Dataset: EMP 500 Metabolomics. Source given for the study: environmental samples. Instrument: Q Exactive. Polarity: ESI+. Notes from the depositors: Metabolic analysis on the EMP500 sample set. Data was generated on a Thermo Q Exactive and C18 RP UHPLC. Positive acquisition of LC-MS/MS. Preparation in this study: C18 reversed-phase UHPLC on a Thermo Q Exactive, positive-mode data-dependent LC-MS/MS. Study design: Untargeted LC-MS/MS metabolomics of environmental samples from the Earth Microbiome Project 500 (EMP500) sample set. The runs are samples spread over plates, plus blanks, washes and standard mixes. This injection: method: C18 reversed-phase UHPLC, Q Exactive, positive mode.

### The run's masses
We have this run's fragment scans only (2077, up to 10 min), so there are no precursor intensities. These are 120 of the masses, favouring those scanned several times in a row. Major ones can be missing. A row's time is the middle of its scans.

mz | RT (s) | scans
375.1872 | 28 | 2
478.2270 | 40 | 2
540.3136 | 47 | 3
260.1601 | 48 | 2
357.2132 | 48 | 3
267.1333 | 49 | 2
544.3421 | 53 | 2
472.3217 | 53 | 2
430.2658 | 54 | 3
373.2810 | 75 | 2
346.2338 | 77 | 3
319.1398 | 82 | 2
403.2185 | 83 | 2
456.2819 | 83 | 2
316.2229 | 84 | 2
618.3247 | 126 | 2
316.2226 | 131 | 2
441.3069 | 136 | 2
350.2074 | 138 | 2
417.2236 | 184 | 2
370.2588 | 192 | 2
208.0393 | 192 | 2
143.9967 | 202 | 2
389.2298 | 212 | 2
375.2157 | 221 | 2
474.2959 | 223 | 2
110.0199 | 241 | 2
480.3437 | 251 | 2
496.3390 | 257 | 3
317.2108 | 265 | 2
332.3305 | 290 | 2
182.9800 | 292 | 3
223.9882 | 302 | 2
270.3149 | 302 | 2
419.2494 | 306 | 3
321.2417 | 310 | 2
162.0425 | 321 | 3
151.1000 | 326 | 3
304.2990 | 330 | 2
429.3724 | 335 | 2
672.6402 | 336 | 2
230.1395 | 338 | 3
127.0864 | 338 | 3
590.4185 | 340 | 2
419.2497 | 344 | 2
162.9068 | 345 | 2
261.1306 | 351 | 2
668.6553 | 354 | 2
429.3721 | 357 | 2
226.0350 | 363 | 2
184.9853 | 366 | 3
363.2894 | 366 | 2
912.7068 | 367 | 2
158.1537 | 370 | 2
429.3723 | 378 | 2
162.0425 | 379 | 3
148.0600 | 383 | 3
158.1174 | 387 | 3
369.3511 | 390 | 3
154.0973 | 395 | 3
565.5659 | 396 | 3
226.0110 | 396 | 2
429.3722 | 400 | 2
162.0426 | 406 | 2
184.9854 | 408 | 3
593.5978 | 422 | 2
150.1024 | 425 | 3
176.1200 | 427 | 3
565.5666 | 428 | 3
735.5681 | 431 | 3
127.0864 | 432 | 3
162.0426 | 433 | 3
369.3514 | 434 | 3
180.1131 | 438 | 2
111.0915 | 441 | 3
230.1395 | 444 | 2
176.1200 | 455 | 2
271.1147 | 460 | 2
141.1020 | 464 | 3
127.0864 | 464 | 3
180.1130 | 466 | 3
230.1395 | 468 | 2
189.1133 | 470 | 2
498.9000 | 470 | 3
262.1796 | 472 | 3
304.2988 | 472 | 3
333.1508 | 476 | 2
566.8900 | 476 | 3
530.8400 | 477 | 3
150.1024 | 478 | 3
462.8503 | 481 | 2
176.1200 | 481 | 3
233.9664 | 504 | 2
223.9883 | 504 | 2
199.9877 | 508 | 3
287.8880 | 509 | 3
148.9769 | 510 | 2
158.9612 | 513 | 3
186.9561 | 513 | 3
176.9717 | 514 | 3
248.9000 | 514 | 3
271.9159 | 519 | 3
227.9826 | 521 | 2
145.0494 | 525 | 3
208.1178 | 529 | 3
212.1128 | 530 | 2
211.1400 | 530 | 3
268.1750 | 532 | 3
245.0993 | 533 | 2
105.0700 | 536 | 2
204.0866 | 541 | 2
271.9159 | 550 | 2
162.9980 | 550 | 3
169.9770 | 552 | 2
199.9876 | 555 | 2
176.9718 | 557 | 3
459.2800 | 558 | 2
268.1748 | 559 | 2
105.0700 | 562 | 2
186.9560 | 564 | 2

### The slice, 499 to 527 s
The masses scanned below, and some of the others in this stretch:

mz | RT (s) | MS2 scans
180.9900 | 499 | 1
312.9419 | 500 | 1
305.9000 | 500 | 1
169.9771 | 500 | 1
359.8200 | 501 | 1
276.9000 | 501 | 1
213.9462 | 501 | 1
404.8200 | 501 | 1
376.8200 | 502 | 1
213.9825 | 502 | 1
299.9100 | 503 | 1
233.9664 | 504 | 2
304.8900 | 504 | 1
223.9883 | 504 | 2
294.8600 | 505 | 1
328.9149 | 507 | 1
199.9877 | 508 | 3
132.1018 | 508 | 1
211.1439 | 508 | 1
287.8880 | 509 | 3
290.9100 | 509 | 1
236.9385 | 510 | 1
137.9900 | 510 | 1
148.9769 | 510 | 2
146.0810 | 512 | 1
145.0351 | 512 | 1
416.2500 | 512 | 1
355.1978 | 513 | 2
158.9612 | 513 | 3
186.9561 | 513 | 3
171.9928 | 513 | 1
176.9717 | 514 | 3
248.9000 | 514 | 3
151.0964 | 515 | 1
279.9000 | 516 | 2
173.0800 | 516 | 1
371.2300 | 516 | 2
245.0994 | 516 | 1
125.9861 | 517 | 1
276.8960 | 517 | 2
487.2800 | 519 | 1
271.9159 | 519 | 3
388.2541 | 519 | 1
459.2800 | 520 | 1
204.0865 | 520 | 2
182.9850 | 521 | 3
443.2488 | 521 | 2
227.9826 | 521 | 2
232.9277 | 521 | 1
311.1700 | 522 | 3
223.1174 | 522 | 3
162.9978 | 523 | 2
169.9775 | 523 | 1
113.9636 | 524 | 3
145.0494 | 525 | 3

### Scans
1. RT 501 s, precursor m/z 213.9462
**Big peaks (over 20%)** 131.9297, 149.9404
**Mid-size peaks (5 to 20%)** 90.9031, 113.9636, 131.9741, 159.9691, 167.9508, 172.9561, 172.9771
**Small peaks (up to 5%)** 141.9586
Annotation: Likely inorganic or metal-containing ion. Confidence 0.80.

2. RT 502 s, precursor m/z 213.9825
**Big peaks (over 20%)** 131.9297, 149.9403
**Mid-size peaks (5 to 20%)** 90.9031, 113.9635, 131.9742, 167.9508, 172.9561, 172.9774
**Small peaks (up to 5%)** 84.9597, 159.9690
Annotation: Likely inorganic or metal-containing ion. Confidence 0.80.

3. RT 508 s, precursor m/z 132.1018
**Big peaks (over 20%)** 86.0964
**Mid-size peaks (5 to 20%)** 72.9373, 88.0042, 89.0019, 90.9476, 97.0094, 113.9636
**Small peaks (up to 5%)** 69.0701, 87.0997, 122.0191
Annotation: Ion C6H14NO2+, likely [M+H]+ of C6H13NO2; structure open. Confidence 0.97.
Chance of each structure for C6H13NO2 [M+H]+: 14% Leucine, CC(C)CC(N)C(=O)O; 12% Isoleucine, CCC(C)C(N)C(=O)O; 5% Norleucine, CCCCC(N)C(=O)O; 69% other
Assigned peaks: 69.0701: C5H9+ (CH5NO2 lost); 86.0964: C5H12N+ (CH2O2 lost)

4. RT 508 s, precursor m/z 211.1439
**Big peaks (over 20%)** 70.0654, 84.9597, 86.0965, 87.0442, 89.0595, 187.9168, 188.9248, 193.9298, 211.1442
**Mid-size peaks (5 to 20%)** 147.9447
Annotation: Ion formula C11H19N2O2+; adduct and structure open. A better scan would help confirm this.

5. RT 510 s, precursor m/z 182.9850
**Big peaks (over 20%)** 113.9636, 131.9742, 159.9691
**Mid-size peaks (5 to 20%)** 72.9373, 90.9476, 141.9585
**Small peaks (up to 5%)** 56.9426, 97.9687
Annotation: Likely inorganic or metal-containing ion. Confidence 0.80.

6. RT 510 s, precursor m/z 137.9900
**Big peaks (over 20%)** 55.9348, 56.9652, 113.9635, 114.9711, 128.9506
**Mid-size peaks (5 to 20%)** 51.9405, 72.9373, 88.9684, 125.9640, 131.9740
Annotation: Likely inorganic or metal-containing ion. Confidence 0.80.

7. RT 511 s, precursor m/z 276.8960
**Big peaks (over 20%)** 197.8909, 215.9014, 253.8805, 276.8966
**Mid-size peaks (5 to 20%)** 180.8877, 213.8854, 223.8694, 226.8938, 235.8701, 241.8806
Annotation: Likely inorganic or metal-containing ion. Confidence 0.80.

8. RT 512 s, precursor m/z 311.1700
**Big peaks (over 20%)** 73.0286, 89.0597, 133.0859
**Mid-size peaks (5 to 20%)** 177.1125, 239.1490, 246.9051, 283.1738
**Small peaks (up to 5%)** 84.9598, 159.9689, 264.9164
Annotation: [M+H]+ of C13H26O8; a weak lead is O=COCCOCCOCCOCCOCCOCCO or something close to it. Confidence 0.52. Likely class: Carboxylic acids and derivatives.
Chance of each structure for C13H26O8 [M+H]+: 41% O=COCCOCCOCCOCCOCCOCCO; 3% O=C(O)CCOCCOCCOCCOCCOCCO; 56% other
Assigned peaks: 73.0286: C3H5O2+; 89.0597: C4H9O2+; 133.0859: C6H13O3+; 177.1125: C8H17O4+; 239.1490: C10H23O6+ (C3H4O2 lost); 283.1738: C12H27O7+ (CO lost)

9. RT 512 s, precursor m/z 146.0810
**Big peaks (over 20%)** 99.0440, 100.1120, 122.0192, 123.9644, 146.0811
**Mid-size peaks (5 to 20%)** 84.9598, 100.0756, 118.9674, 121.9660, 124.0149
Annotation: Tentative composition C6H12NO3+. Some main peaks are unassigned, so the spectrum may be mixed.

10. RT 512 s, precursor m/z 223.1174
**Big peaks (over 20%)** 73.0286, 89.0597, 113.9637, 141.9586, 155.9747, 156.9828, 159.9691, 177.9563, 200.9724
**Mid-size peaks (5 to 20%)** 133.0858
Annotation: [M+H]+ of C9H18O6; a weak lead is 2-[2-[2-(2-hydroxyethoxy)ethoxy]ethoxy]ethyl formate, O=COCCOCCOCCOCCO or something close to it. Some main peaks are unassigned, so the spectrum may be mixed.

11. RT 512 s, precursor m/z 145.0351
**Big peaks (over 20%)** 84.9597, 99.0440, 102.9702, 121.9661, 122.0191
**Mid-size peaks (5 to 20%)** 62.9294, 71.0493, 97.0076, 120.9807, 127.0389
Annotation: Small ions: 99.0440 C5H7O2+. Formula: undetermined. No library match.

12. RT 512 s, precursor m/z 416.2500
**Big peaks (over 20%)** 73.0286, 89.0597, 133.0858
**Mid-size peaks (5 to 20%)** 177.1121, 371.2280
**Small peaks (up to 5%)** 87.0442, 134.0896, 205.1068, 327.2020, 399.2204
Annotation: Ion C17H38NO10+, likely [M+NH4]+ of C17H34O10; structure open. Confidence 0.90.
Chance of each structure for C17H34O10 [M+NH4]+: 21% O=COCCOCCOCCOCCOCCOCCOCCOCCO (in silico); 79% other
Assigned peaks: 73.0286: C3H5O2+; 87.0442: C4H7O2+; 89.0597: C4H9O2+; 133.0858: C6H13O3+; 177.1121: C8H17O4+; 371.2280: C16H35O9+ (CH3NO lost)

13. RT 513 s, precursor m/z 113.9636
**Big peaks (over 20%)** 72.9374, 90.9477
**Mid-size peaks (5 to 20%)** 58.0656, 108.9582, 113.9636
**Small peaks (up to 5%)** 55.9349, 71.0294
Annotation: Reads as iron adduct ion (FeC2H4NO+). Confidence 0.97.

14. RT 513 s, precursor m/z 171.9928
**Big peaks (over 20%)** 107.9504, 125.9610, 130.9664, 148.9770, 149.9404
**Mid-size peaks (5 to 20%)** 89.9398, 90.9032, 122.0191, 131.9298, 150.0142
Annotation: Likely inorganic or metal-containing ion. Confidence 0.80.

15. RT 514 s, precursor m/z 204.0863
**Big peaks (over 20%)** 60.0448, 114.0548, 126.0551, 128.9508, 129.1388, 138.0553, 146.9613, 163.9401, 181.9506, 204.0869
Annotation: Ion formula C8H14NO5+; adduct and structure open. A better scan would help confirm this. Some main peaks are unassigned, so the spectrum may be mixed.

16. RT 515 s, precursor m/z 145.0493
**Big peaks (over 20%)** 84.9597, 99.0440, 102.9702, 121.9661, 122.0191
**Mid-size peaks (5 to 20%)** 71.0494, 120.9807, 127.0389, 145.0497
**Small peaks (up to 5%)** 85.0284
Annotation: Tentative composition C6H9O4+. Some main peaks are unassigned, so the spectrum may be mixed.

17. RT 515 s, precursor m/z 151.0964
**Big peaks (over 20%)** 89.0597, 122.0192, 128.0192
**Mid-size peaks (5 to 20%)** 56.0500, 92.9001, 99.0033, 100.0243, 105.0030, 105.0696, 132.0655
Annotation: [M+H]+ of C6H14O4; a weak lead is Triethylene glycol, OCCOCCOCCO or something close to it. Some main peaks are unassigned, so the spectrum may be mixed.

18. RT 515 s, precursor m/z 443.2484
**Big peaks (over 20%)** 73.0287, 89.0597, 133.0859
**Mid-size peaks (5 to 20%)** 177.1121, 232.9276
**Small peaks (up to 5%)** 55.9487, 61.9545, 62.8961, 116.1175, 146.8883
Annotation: Ion C19H39O11+, likely [M+H]+ of C19H38O11; structure open. Confidence 0.76.
Chance of each structure for C19H38O11 [M+H]+: 17% O=COCCOCCOCCOCCOCCOCCOCCOCCOCCO (in silico); 5% O=C(O)CCOCCOCCOCCOCCOCCOCCOCCOCCO; 78% other
Assigned peaks: 73.0287: C3H5O2+; 89.0597: C4H9O2+; 133.0859: C6H13O3+; 177.1121: C8H17O4+

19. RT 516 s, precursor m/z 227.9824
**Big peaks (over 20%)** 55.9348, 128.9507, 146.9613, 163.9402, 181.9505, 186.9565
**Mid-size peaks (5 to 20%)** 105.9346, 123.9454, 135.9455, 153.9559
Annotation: Likely inorganic or metal-containing ion. Confidence 0.80.

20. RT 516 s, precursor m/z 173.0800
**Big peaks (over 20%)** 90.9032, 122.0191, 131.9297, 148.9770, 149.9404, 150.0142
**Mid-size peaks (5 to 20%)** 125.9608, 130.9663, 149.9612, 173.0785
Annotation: Tentative composition C8H13O4+. This spectrum alone may not be enough to confirm it. Some main peaks are unassigned, so the spectrum may be mixed.

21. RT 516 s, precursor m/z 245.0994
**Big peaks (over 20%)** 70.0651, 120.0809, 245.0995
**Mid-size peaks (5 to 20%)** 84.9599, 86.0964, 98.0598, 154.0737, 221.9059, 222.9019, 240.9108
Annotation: Likely inorganic or metal-containing ion. A better scan would help confirm this. Confidence 0.78.

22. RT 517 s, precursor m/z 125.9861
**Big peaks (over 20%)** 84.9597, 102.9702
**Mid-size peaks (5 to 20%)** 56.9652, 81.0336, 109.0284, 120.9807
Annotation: Reads as calcium adduct ion (CaC3H4NO2+). Confidence 0.65.

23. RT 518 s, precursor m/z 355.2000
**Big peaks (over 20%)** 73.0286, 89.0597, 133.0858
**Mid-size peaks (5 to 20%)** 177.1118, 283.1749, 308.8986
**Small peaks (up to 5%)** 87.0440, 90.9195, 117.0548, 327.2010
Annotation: Small ions: 133.0858 C6H13O3+, 89.0597 C4H9O2+, 73.0286 C3H5O2+. Often a marker: 133.0858 (polyethylene glycol unit), 89.0597 (polyethylene glycol unit); isomers are possible. Tentative formulas, best first: C17H33NaO4P+ 0.22. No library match.

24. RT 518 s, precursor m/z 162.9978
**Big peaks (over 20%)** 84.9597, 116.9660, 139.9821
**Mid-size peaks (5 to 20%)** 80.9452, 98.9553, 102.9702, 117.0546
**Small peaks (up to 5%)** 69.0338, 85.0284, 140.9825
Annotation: Likely inorganic or metal-containing ion. A better scan would help confirm this. Confidence 0.78.

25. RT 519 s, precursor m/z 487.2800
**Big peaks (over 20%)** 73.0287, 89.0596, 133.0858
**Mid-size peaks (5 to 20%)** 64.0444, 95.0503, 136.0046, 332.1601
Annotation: Small ions: 133.0858 C6H13O3+, 89.0596 C4H9O2+, 73.0287 C3H5O2+. Often a marker: 133.0858 (polyethylene glycol unit), 89.0596 (polyethylene glycol unit); isomers are possible. Formula: undetermined. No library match.

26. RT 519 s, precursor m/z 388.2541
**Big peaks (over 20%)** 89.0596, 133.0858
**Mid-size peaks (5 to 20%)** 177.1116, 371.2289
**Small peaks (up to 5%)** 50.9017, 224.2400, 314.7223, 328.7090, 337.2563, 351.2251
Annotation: Likely Octaethylene glycol, OCCOCCOCCOCCOCCOCCOCCOCCO (C16H34O9, [M+NH4]+). Confidence 0.89.
Chance of each structure for C16H34O9 [M+NH4]+: 89% Octaethylene glycol, OCCOCCOCCOCCOCCOCCOCCOCCO; 11% other
Assigned peaks: 89.0596: C4H9O2+ (*CCOCCO); 133.0858: C6H13O3+ (*CCOCCOCCO); 177.1116: C8H17O4+ (*CCOCCOCCOCCO); 371.2289: C16H35O9+ (NH3 lost)

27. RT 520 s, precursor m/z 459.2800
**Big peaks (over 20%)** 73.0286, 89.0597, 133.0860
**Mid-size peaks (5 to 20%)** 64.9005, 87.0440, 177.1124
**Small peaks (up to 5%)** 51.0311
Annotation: Likely decaethylene glycol, OCCOCCOCCOCCOCCOCCOCCOCCOCCOCCO or a close isomer (C20H42O11, [M+H]+). Confidence 0.88. Likely class: Organooxygen compounds.
Chance of each structure for C20H42O11 [M+H]+: 46% decaethylene glycol, OCCOCCOCCOCCOCCOCCOCCOCCOCCOCCO; 54% other
Assigned peaks: 73.0286: C3H5O2+; 87.0440: C4H7O2+; 89.0597: C4H9O2+; 133.0860: C6H13O3+; 177.1124: C8H17O4+

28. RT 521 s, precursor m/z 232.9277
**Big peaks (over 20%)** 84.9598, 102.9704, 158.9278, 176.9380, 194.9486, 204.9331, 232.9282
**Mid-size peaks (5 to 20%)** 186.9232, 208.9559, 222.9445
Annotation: Likely inorganic or metal-containing ion. Confidence 0.80.

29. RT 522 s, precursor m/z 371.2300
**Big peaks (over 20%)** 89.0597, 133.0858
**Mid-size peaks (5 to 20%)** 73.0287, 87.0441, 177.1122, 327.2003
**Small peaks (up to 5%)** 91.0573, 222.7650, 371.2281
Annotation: Small ions: 133.0858 C6H13O3+, 89.0597 C4H9O2+, 87.0441 C4H7O2+, 73.0287 C3H5O2+. Often a marker: 133.0858 (polyethylene glycol unit), 89.0597 (polyethylene glycol unit); isomers are possible. Formula: undetermined. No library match.

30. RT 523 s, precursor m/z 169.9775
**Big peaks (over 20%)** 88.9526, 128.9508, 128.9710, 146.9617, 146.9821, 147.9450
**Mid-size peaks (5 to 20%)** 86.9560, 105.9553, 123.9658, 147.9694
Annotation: Likely inorganic or metal-containing ion. Confidence 0.80.

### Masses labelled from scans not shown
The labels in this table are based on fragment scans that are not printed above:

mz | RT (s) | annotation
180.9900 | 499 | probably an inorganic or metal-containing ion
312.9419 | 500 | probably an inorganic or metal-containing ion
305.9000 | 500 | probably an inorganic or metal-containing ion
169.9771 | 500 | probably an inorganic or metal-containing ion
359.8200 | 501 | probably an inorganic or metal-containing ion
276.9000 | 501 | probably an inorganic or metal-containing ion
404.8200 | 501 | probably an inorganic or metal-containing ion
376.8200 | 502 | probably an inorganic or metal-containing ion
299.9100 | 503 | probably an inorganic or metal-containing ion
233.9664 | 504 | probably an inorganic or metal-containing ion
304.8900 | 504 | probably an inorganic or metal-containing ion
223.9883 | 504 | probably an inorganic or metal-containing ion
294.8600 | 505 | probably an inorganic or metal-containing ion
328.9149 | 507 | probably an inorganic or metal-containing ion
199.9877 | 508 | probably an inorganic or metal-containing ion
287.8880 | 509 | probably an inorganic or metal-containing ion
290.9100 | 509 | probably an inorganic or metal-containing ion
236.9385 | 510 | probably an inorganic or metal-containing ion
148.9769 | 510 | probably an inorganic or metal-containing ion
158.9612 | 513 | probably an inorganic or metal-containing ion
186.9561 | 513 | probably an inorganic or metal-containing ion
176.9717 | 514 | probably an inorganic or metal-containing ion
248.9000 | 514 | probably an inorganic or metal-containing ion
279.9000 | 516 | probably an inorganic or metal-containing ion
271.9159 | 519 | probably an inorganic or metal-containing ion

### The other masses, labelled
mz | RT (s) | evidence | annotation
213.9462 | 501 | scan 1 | probably an inorganic or metal-containing ion
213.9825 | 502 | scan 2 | probably an inorganic or metal-containing ion
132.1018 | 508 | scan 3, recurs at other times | probably C6H13NO2 [M+H]+ (perhaps background, or a peak's tail)
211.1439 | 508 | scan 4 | probably C11H19N2O2+
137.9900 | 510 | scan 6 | probably an inorganic or metal-containing ion
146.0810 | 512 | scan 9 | tentatively C6H12NO3+ (the spectrum may be mixed)
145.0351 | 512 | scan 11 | no label
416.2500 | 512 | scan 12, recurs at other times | probably C17H34O10 [M+NH4]+ (perhaps background, or a peak's tail)
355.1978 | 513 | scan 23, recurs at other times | no label (perhaps background, or a peak's tail)
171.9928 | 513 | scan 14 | probably an inorganic or metal-containing ion
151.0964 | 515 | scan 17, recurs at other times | tentatively Triethylene glycol or an isomer, C6H14O4 [M+H]+ (the spectrum may be mixed), usually a lab contaminant (perhaps background, or a peak's tail)
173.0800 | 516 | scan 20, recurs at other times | tentatively C8H13O4+ (the spectrum may be mixed) (perhaps background, or a peak's tail)
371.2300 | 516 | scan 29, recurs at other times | no label (perhaps background, or a peak's tail)
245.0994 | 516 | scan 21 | probably an inorganic or metal-containing ion
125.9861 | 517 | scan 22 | probably a calcium adduct ion
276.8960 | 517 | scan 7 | probably an inorganic or metal-containing ion
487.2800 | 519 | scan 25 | no label
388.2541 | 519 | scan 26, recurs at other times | likely Octaethylene glycol, C16H34O9 [M+NH4]+, usually a lab contaminant (perhaps background, or a peak's tail)
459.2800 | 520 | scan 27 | likely decaethylene glycol or an isomer, C20H42O11 [M+H]+, usually a lab contaminant
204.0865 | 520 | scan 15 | probably C8H14NO5+ (the spectrum may be mixed)
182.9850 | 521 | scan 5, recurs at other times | probably an inorganic or metal-containing ion (perhaps background, or a peak's tail)
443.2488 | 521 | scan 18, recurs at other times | probably C19H38O11 [M+H]+ (perhaps background, or a peak's tail)
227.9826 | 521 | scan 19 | probably an inorganic or metal-containing ion
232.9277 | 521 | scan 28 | probably an inorganic or metal-containing ion
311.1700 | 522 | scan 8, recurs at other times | tentatively O=COCCOCCOCCOCCOCCOCCO or an isomer, C13H26O8 [M+H]+, usually a lab contaminant (perhaps background, or a peak's tail)
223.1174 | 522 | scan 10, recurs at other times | tentatively 2-[2-[2-(2-hydroxyethoxy)ethoxy]ethoxy]ethyl formate or an isomer, C9H18O6 [M+H]+ (the spectrum may be mixed), usually a lab contaminant (perhaps background, or a peak's tail)
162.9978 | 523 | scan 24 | probably an inorganic or metal-containing ion
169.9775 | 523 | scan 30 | probably an inorganic or metal-containing ion
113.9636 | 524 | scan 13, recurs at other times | probably an iron adduct ion (perhaps background, or a peak's tail)
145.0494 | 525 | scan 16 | tentatively C6H9O4+ (the spectrum may be mixed)